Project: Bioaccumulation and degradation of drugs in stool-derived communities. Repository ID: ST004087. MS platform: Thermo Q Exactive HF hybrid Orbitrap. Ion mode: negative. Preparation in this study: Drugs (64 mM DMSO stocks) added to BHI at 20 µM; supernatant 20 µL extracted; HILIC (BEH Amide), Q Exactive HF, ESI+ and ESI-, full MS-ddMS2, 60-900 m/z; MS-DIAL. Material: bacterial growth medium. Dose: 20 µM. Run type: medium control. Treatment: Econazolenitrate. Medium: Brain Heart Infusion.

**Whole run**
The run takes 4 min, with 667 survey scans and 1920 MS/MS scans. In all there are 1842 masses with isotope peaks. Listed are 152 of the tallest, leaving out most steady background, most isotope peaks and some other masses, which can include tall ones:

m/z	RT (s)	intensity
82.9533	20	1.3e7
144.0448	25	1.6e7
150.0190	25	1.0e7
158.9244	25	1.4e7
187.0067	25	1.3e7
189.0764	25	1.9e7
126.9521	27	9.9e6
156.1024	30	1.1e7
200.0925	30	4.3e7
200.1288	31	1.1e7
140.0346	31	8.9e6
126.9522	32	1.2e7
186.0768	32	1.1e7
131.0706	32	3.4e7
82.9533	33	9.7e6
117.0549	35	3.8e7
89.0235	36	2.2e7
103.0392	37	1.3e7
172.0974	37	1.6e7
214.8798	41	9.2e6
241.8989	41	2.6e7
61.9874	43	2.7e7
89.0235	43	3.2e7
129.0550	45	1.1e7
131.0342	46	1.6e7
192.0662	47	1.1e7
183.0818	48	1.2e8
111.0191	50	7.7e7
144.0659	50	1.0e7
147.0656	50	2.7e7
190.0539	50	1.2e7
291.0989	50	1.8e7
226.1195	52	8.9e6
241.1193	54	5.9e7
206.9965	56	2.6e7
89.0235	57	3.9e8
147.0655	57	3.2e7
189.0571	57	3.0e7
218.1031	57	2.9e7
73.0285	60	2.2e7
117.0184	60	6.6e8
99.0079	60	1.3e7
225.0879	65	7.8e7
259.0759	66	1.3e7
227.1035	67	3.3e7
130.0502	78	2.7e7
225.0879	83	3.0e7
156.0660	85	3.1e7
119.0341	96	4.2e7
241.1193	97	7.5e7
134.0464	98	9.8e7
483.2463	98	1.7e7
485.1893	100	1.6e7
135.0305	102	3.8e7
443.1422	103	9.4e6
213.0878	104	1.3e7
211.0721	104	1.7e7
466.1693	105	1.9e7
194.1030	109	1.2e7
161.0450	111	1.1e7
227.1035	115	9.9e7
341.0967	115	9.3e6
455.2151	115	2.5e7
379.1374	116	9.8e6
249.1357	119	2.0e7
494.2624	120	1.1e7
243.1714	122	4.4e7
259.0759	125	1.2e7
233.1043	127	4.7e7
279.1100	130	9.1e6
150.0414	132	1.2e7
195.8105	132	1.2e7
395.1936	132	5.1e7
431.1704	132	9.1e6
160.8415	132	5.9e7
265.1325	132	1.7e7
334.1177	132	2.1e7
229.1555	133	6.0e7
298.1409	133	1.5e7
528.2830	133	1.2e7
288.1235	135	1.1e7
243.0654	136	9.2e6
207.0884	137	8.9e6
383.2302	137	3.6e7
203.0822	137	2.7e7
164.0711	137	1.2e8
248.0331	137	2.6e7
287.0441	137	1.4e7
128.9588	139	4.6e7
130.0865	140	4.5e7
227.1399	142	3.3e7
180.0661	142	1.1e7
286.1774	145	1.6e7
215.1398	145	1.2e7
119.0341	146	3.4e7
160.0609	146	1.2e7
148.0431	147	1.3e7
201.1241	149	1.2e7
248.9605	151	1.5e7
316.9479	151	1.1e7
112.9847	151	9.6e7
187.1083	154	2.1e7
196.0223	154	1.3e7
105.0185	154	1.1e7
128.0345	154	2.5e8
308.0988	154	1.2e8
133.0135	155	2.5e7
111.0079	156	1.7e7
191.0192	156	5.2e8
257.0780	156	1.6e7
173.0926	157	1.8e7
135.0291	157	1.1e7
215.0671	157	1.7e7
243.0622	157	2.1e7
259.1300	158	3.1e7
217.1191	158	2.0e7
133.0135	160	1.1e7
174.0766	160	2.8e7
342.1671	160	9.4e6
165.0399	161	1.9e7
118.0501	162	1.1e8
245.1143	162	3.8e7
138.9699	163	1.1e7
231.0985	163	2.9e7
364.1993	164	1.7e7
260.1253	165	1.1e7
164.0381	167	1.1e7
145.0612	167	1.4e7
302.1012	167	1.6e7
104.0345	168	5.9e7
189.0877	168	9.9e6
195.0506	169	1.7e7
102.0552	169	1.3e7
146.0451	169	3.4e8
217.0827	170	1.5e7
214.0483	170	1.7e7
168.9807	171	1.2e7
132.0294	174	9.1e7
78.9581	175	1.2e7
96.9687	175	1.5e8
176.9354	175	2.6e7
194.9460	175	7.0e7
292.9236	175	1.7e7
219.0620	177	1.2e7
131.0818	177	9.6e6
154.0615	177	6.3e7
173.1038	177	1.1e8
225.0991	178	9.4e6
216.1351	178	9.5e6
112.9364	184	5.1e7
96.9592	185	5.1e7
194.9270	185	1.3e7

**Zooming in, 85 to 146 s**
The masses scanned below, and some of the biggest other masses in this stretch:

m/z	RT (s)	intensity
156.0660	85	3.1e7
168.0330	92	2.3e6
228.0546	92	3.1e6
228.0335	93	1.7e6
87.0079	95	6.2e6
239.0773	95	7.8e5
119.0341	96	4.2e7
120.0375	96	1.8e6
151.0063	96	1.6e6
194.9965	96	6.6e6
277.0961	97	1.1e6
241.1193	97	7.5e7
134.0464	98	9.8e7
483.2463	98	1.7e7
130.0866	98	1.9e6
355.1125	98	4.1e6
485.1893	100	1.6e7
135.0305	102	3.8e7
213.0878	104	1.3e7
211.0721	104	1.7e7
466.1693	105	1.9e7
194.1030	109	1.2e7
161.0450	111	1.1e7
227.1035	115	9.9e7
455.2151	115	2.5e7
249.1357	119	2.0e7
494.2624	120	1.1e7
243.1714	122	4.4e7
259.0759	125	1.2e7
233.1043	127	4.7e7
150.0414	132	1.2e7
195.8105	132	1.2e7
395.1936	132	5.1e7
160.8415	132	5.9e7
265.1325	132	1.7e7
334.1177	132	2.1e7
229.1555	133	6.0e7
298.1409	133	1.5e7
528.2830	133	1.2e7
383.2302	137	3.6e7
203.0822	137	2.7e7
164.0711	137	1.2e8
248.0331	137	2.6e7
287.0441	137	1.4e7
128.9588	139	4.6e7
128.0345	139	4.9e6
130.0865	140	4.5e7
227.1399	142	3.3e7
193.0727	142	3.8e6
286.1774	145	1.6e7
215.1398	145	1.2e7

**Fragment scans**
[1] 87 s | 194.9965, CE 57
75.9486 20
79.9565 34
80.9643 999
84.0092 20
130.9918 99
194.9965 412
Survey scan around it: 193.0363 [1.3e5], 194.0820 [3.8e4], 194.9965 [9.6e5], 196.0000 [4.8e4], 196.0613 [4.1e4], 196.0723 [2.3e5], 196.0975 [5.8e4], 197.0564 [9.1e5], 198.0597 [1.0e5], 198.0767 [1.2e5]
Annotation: Ion C5H7O6S-, likely [M-H]- of C5H8O6S; structure open. Estimated probability 0.99.
Structure candidates for C5H8O6S [M-H]-, most likely first:
- O=C(O)C(=O)CCCS(=O)(=O)O (in silico) (0.07)
- 2-oxo-4-sulfopentanoic acid, CC(CC(=O)C(=O)O)S(=O)(=O)O (0.05)
- COC(=O)C(=O)CCS(=O)(=O)O (in silico) (0.03)
- something else (0.85)
Peaks:
- m/z 194.9965 precursor
- m/z 80.9643 HO3S- loss of C5H6O3

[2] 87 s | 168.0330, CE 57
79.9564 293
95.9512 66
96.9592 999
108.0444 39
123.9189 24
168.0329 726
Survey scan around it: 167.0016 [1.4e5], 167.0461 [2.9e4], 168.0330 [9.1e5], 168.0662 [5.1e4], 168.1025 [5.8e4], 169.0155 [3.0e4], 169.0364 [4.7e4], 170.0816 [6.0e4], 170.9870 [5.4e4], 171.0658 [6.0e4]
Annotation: Composition C4H10NO4S-; not identified further. Estimated probability 1.00. Class: Organic sulfuric acids and derivatives.
Peaks:
- m/z 168.0329 precursor
- m/z 96.9592 HO4S- loss of C4H9N

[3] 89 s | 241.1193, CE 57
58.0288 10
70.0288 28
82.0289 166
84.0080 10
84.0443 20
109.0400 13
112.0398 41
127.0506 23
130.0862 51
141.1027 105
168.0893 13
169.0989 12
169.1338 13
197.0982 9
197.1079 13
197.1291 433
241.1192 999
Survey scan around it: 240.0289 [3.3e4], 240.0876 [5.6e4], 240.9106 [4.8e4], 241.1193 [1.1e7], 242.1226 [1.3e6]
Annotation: Ion C11H17N2O4-, likely [M-H]- of C11H18N2O4; structure open. Estimated probability 0.98. Class: Carboxylic acids and derivatives.
Structure candidates for C11H18N2O4 [M-H]-, most likely first:
- Pyroglutamylleucine, CC(C)CC(NC(=O)C1CCC(=O)N1)C(=O)O (0.41)
- PyroglutamylIsoleucine, CCC(C)C(NC(=O)C1CCC(=O)N1)C(=O)O (0.28)
- 2-[(5-oxopyrrolidine-2-carbonyl)amino]hexanoic acid, CCCCC(NC(=O)C1CCC(=O)N1)C(=O)O (0.05)
- something else (0.26)
Peaks:
- m/z 241.1192 precursor
- m/z 197.1291 C10H17N2O2- loss of CO2
- m/z 141.1027 C7H13N2O- loss of C4H4O3
- m/z 130.0862 C6H12NO2- loss of C5H5NO2
- m/z 127.0506 C5H7N2O2- loss of C6H10O2
- m/z 112.0398 C5H6NO2- loss of C6H11NO2
- m/z 84.0443 C4H6NO- loss of C7H11NO3
- m/z 82.0289 C4H4NO- loss of C7H13NO3
- m/z 70.0288 C3H4NO- loss of C8H13NO3

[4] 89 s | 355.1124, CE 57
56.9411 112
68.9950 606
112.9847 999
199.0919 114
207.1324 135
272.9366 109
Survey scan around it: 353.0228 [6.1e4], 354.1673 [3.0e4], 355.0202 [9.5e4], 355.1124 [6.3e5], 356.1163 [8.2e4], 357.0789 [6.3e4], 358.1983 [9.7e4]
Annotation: Elutes with scan 3, and together they fit one molecule, C11H18N2O4, as [M-H]- there and [M+CF3COO]- here. So this ion is probably C13H18F3N2O6-.
Peaks:
- m/z 112.9847 C2F3O2-
- m/z 68.9950 CF3-

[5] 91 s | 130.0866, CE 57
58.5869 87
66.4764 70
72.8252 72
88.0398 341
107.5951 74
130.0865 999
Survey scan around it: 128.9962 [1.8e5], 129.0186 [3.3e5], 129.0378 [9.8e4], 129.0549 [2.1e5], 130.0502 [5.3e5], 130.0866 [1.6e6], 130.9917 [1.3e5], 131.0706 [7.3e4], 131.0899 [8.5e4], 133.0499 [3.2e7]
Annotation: Composition C6H12NO2-; not identified further. This scan alone may not settle the call. Estimated probability 0.98.
Peaks:
- m/z 130.0865 precursor
- m/z 88.0398 C3H6NO2- loss of C3H6

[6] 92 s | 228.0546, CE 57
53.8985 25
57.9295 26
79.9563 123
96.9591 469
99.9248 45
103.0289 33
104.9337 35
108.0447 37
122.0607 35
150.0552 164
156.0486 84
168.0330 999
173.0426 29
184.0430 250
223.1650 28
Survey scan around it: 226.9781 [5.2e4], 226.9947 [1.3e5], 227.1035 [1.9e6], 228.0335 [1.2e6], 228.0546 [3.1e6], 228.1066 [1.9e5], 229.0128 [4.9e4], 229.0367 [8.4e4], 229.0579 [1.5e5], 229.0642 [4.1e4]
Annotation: Ion C6H14NO6S-, likely [M+CH3COO]- of C4H11NO4S; structure open. Estimated probability 0.73. Class: Organic sulfuric acids and derivatives.
Structure candidates for C4H11NO4S [M+CH3COO]-, most likely first:
- [2-(dimethylamino)ethoxy]sulfonic acid, CN(C)CCOS(=O)(=O)O (0.10)
- (2-amino-2-methylpropyl) hydrogen sulfate, CC(C)(N)COS(=O)(=O)O (0.04)
- 2-(ethylamino)ethyl hydrogen sulfate, CCNCCOS(=O)(=O)O (0.03)
- something else (0.83)
Peaks:
- m/z 168.0330 C4H10NO4S- loss of C2H4O2
- m/z 156.0486 C3H10NO6- loss of C3H4S
- m/z 96.9591 HO4S- loss of C6H13NO2

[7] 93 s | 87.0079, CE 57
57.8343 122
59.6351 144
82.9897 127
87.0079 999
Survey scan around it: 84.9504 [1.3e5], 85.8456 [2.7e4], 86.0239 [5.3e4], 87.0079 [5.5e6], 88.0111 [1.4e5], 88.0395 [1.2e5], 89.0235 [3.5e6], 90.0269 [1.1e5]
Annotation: Composition C3H3O3-; not identified further. Possibly formed in the source.

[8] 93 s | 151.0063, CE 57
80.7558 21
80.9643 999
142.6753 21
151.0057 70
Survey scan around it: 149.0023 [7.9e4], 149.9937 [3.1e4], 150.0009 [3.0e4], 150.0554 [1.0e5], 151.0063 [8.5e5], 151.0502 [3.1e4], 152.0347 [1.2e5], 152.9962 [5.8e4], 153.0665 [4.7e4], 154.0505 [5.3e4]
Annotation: Ion C4H7O4S-, likely [M-H]- of C4H8O4S; structure open. This scan alone may not settle the call. Estimated probability 0.73.
Structure candidates for C4H8O4S [M-H]-, most likely first:
- C=C(CO)CS(=O)(=O)O (in silico) (0.08)
- 3-oxobutane-1-sulfonic acid, CC(=O)CCS(=O)(=O)O (0.06)
- something else (0.86)
Peaks:
- m/z 151.0057 precursor
- m/z 80.9643 HO3S- loss of C4H6O

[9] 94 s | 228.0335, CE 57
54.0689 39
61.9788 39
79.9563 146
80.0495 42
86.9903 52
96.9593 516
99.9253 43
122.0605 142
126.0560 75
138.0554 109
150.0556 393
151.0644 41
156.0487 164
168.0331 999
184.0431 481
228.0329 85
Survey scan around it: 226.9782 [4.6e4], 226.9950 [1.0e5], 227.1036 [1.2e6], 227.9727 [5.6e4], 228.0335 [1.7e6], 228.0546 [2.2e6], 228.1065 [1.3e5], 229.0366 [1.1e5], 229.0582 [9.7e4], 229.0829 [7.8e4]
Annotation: Ion C9H10NO4S-, likely [M-H]- of C9H11NO4S; structure open. Estimated probability 0.74. The spectrum may be mixed.
Peaks:
- m/z 228.0329 precursor
- m/z 184.0431 C8H10NO2S- loss of CO2
- m/z 156.0487 C7H10NOS- loss of C2O3
- m/z 150.0556 C8H8NO2- loss of CH2O2S
- m/z 138.0554 C7H8NO2- loss of C2H2O2S
- m/z 126.0560 C6H8NO2- loss of C3H2O2S
- m/z 122.0605 C7H8NO- loss of C2H2O3S
- m/z 96.9593 HO4S- loss of C9H9N
- m/z 86.9903 C3H3OS- loss of C6H7NO3
- m/z 80.0495 C5H6N- loss of C4H4O4S

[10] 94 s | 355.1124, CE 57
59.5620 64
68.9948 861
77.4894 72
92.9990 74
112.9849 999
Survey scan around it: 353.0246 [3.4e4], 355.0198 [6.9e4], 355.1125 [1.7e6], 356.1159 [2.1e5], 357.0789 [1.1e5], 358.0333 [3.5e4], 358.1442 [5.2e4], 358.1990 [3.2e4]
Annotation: Appears at about the same time as scan 3, and the two masses fit one molecule, C11H18N2O4, as [M-H]- there and [M+CF3COO]- here. That would make the ion C13H18F3N2O6-.
Peaks:
- m/z 112.9849 C2F3O2-
- m/z 68.9948 CF3-

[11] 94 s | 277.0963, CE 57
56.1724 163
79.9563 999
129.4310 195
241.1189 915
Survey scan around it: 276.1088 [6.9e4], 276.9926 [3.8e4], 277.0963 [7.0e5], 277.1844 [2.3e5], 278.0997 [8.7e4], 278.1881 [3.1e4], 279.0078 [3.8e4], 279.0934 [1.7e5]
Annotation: Appears at about the same time as scan 3, and together they fit one molecule, C11H18N2O4, as [M-H]- there and [M+Cl]- here. That would make the ion C11H18ClN2O4-.

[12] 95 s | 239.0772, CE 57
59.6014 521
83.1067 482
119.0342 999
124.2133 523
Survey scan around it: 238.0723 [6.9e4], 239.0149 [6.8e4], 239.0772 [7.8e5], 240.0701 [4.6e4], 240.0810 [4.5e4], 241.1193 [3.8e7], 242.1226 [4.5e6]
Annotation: Tentative composition C8H15O8-. This scan alone may not settle the call.

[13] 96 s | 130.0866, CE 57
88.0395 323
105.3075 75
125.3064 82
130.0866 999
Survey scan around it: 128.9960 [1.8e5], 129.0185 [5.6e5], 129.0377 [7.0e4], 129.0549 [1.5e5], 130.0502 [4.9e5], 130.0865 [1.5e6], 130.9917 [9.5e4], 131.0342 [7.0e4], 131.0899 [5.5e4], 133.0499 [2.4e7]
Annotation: Composition C6H12NO2-; not identified further. This scan alone may not settle the call. Estimated probability 0.98.
Peaks:
- m/z 130.0866 precursor
- m/z 88.0395 C3H6NO2- loss of C3H6

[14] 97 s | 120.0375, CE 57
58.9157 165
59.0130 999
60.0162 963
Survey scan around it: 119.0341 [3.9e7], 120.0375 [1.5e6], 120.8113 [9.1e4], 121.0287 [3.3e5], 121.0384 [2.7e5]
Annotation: Composition C4H7O4-; not identified further. What was isolated is the M+1 isotope of that ion.

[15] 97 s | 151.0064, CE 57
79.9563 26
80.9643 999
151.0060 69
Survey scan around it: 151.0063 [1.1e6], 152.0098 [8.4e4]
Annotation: Likely 3-oxobutane-1-sulfonic acid, CC(=O)CCS(=O)(=O)O (C4H8O4S, [M-H]-). Estimated probability 0.71. Class: Organic sulfonic acids and derivatives.
Structure candidates for C4H8O4S [M-H]-, most likely first:
- 3-oxobutane-1-sulfonic acid, CC(=O)CCS(=O)(=O)O (0.71)
- something else (0.29)
Peaks:
- m/z 151.0060 precursor
- m/z 80.9643 HO3S- loss of C4H6O

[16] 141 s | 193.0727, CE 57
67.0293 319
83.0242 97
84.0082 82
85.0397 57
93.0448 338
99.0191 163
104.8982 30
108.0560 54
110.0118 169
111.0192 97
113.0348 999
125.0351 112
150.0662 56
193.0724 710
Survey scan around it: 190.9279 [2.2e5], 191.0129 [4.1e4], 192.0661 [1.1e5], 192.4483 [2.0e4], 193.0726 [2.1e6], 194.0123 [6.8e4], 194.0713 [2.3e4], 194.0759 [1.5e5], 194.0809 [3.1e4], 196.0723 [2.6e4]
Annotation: Tentatively Cyclo(-Gly-His), O=C1CNC(=O)C(Cc2cnc[nH]2)N1 or a related isomer (C8H10N4O2, [M-H]-). Estimated probability 0.65. Class: Carboxylic acids and derivatives.
Peaks:
- m/z 193.0724 precursor
- m/z 150.0662 C7H8N3O- loss of HNCO
- m/z 125.0351 C5H5N2O2- loss of C3H4N2
- m/z 113.0348 C4H5N2O2- loss of C4H4N2
- m/z 111.0192 C4H3N2O2- loss of C4H6N2
- m/z 108.0560 C5H6N3- loss of C3H3NO2
- m/z 99.0191 C3H3N2O2- loss of C5H6N2
- m/z 93.0448 C5H5N2- loss of C3H4N2O2
- m/z 85.0397 C3H5N2O- loss of C5H4N2O
- m/z 84.0082 C3H2NO2- loss of C5H7N3
- m/z 83.0242 C3H3N2O- loss of C5H6N2O
- m/z 67.0293 C3H3N2- loss of C5H6N2O2

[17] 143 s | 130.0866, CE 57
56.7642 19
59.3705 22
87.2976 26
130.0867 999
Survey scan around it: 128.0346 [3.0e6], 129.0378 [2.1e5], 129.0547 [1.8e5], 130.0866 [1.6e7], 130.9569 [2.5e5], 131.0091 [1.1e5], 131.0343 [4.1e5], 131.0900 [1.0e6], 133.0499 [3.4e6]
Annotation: Composition C6H12NO2-; not identified further. Possibly formed in the source.

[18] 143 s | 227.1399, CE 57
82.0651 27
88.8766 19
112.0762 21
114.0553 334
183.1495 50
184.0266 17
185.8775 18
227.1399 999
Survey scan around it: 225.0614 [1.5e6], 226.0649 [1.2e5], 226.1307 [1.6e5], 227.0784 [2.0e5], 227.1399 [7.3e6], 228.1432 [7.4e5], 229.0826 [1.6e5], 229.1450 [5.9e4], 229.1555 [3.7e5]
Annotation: Likely Leucylproline, CC(C)CC(N)C(=O)N1CCCC1C(=O)O or a close isomer (C11H20N2O3, [M-H]-). Estimated probability 0.74. Class: Carboxylic acids and derivatives.
Peaks:
- m/z 227.1399 precursor
- m/z 183.1495 C10H19N2O- loss of CO2
- m/z 114.0553 C5H8NO2- loss of C6H11NO
- m/z 112.0762 C6H10NO- loss of C5H9NO2
- m/z 82.0651 C5H8N- loss of C6H11NO3

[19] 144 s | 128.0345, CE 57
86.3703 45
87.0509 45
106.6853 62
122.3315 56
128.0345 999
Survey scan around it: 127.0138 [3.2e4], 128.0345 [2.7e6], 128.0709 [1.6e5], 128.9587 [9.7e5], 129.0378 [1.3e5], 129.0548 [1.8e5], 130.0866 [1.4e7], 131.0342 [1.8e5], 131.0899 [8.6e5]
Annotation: Tentative composition C5H6NO3-. This scan alone may not settle the call.

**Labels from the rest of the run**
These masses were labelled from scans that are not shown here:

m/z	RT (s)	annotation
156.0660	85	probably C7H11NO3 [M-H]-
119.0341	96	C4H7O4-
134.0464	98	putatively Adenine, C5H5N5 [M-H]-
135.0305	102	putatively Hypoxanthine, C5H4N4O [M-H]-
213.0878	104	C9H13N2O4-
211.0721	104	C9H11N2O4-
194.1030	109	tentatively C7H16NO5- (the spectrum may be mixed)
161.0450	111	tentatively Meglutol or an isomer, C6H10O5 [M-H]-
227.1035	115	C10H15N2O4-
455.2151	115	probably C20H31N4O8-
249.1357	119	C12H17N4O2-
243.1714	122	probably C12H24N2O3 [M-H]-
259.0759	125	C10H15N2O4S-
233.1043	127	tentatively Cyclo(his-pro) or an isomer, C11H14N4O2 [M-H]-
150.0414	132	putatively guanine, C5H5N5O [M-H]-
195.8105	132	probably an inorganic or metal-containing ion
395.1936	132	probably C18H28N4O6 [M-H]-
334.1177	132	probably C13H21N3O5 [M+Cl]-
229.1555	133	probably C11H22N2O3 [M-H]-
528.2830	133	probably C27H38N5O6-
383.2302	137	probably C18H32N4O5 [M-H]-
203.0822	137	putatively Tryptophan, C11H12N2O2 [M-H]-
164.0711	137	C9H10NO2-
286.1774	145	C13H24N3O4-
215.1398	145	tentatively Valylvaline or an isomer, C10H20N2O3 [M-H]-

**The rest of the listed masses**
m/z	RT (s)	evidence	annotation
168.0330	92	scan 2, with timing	probably [M-H]- of the molecule that gives 228.0546 (C4H11NO4S)
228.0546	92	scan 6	probably C4H11NO4S [M+CH3COO]-
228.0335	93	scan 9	probably C9H11NO4S [M-H]- (the spectrum may be mixed)
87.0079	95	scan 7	probably C3H3O3-
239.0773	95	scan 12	tentatively C8H15O8-
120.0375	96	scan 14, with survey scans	probably an isotope peak of 119.0341
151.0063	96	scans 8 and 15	likely 3-oxobutane-1-sulfonic acid, C4H8O4S [M-H]-
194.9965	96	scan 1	probably C5H8O6S [M-H]-
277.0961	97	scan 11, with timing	probably [M+Cl]- of the molecule that gives 241.1193 (C11H18N2O4)
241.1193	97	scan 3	probably C11H18N2O4 [M-H]-
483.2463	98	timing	probably [2M-H]- of the molecule that gives 241.1193 (C11H18N2O4)
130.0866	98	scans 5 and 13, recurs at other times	probably C6H12NO2- (perhaps background, or a peak's tail)
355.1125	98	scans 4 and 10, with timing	probably [M+CF3COO]- of the molecule that gives 241.1193 (C11H18N2O4)
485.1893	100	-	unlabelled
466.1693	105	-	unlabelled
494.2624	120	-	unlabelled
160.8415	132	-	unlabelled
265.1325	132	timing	probably [M+Cl]- of the molecule that gives 229.1555 (C11H22N2O3)
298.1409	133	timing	probably [M-H]- of the molecule that gives 334.1177 (C13H21N3O5)
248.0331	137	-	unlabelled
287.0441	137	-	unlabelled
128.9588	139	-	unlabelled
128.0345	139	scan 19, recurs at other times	tentatively C5H6NO3- (perhaps background, or a peak's tail)
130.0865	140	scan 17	probably C6H12NO2-
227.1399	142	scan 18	likely Leucylproline or an isomer, C11H20N2O3 [M-H]-
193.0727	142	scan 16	tentatively Cyclo(-Gly-His) or an isomer, C8H10N4O2 [M-H]-

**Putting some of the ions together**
- At 92 s, 2 masses probably come from one molecule, C4H11NO4S: 228.0546 [M+CH3COO]- and 168.0330 [M-H]-.
- At 97 s, 4 masses probably come from one molecule, C11H18N2O4: 241.1193 [M-H]-, 277.0961 [M+Cl]-, 355.1125 [M+CF3COO]- and 483.2463 [2M-H]-.
- At 132 s, 2 masses probably come from one molecule, C13H21N3O5: 334.1177 [M+Cl]- and 298.1409 [M-H]-.
- At 133 s, 2 masses probably come from one molecule, C11H22N2O3: 229.1555 [M-H]- and 265.1325 [M+Cl]-.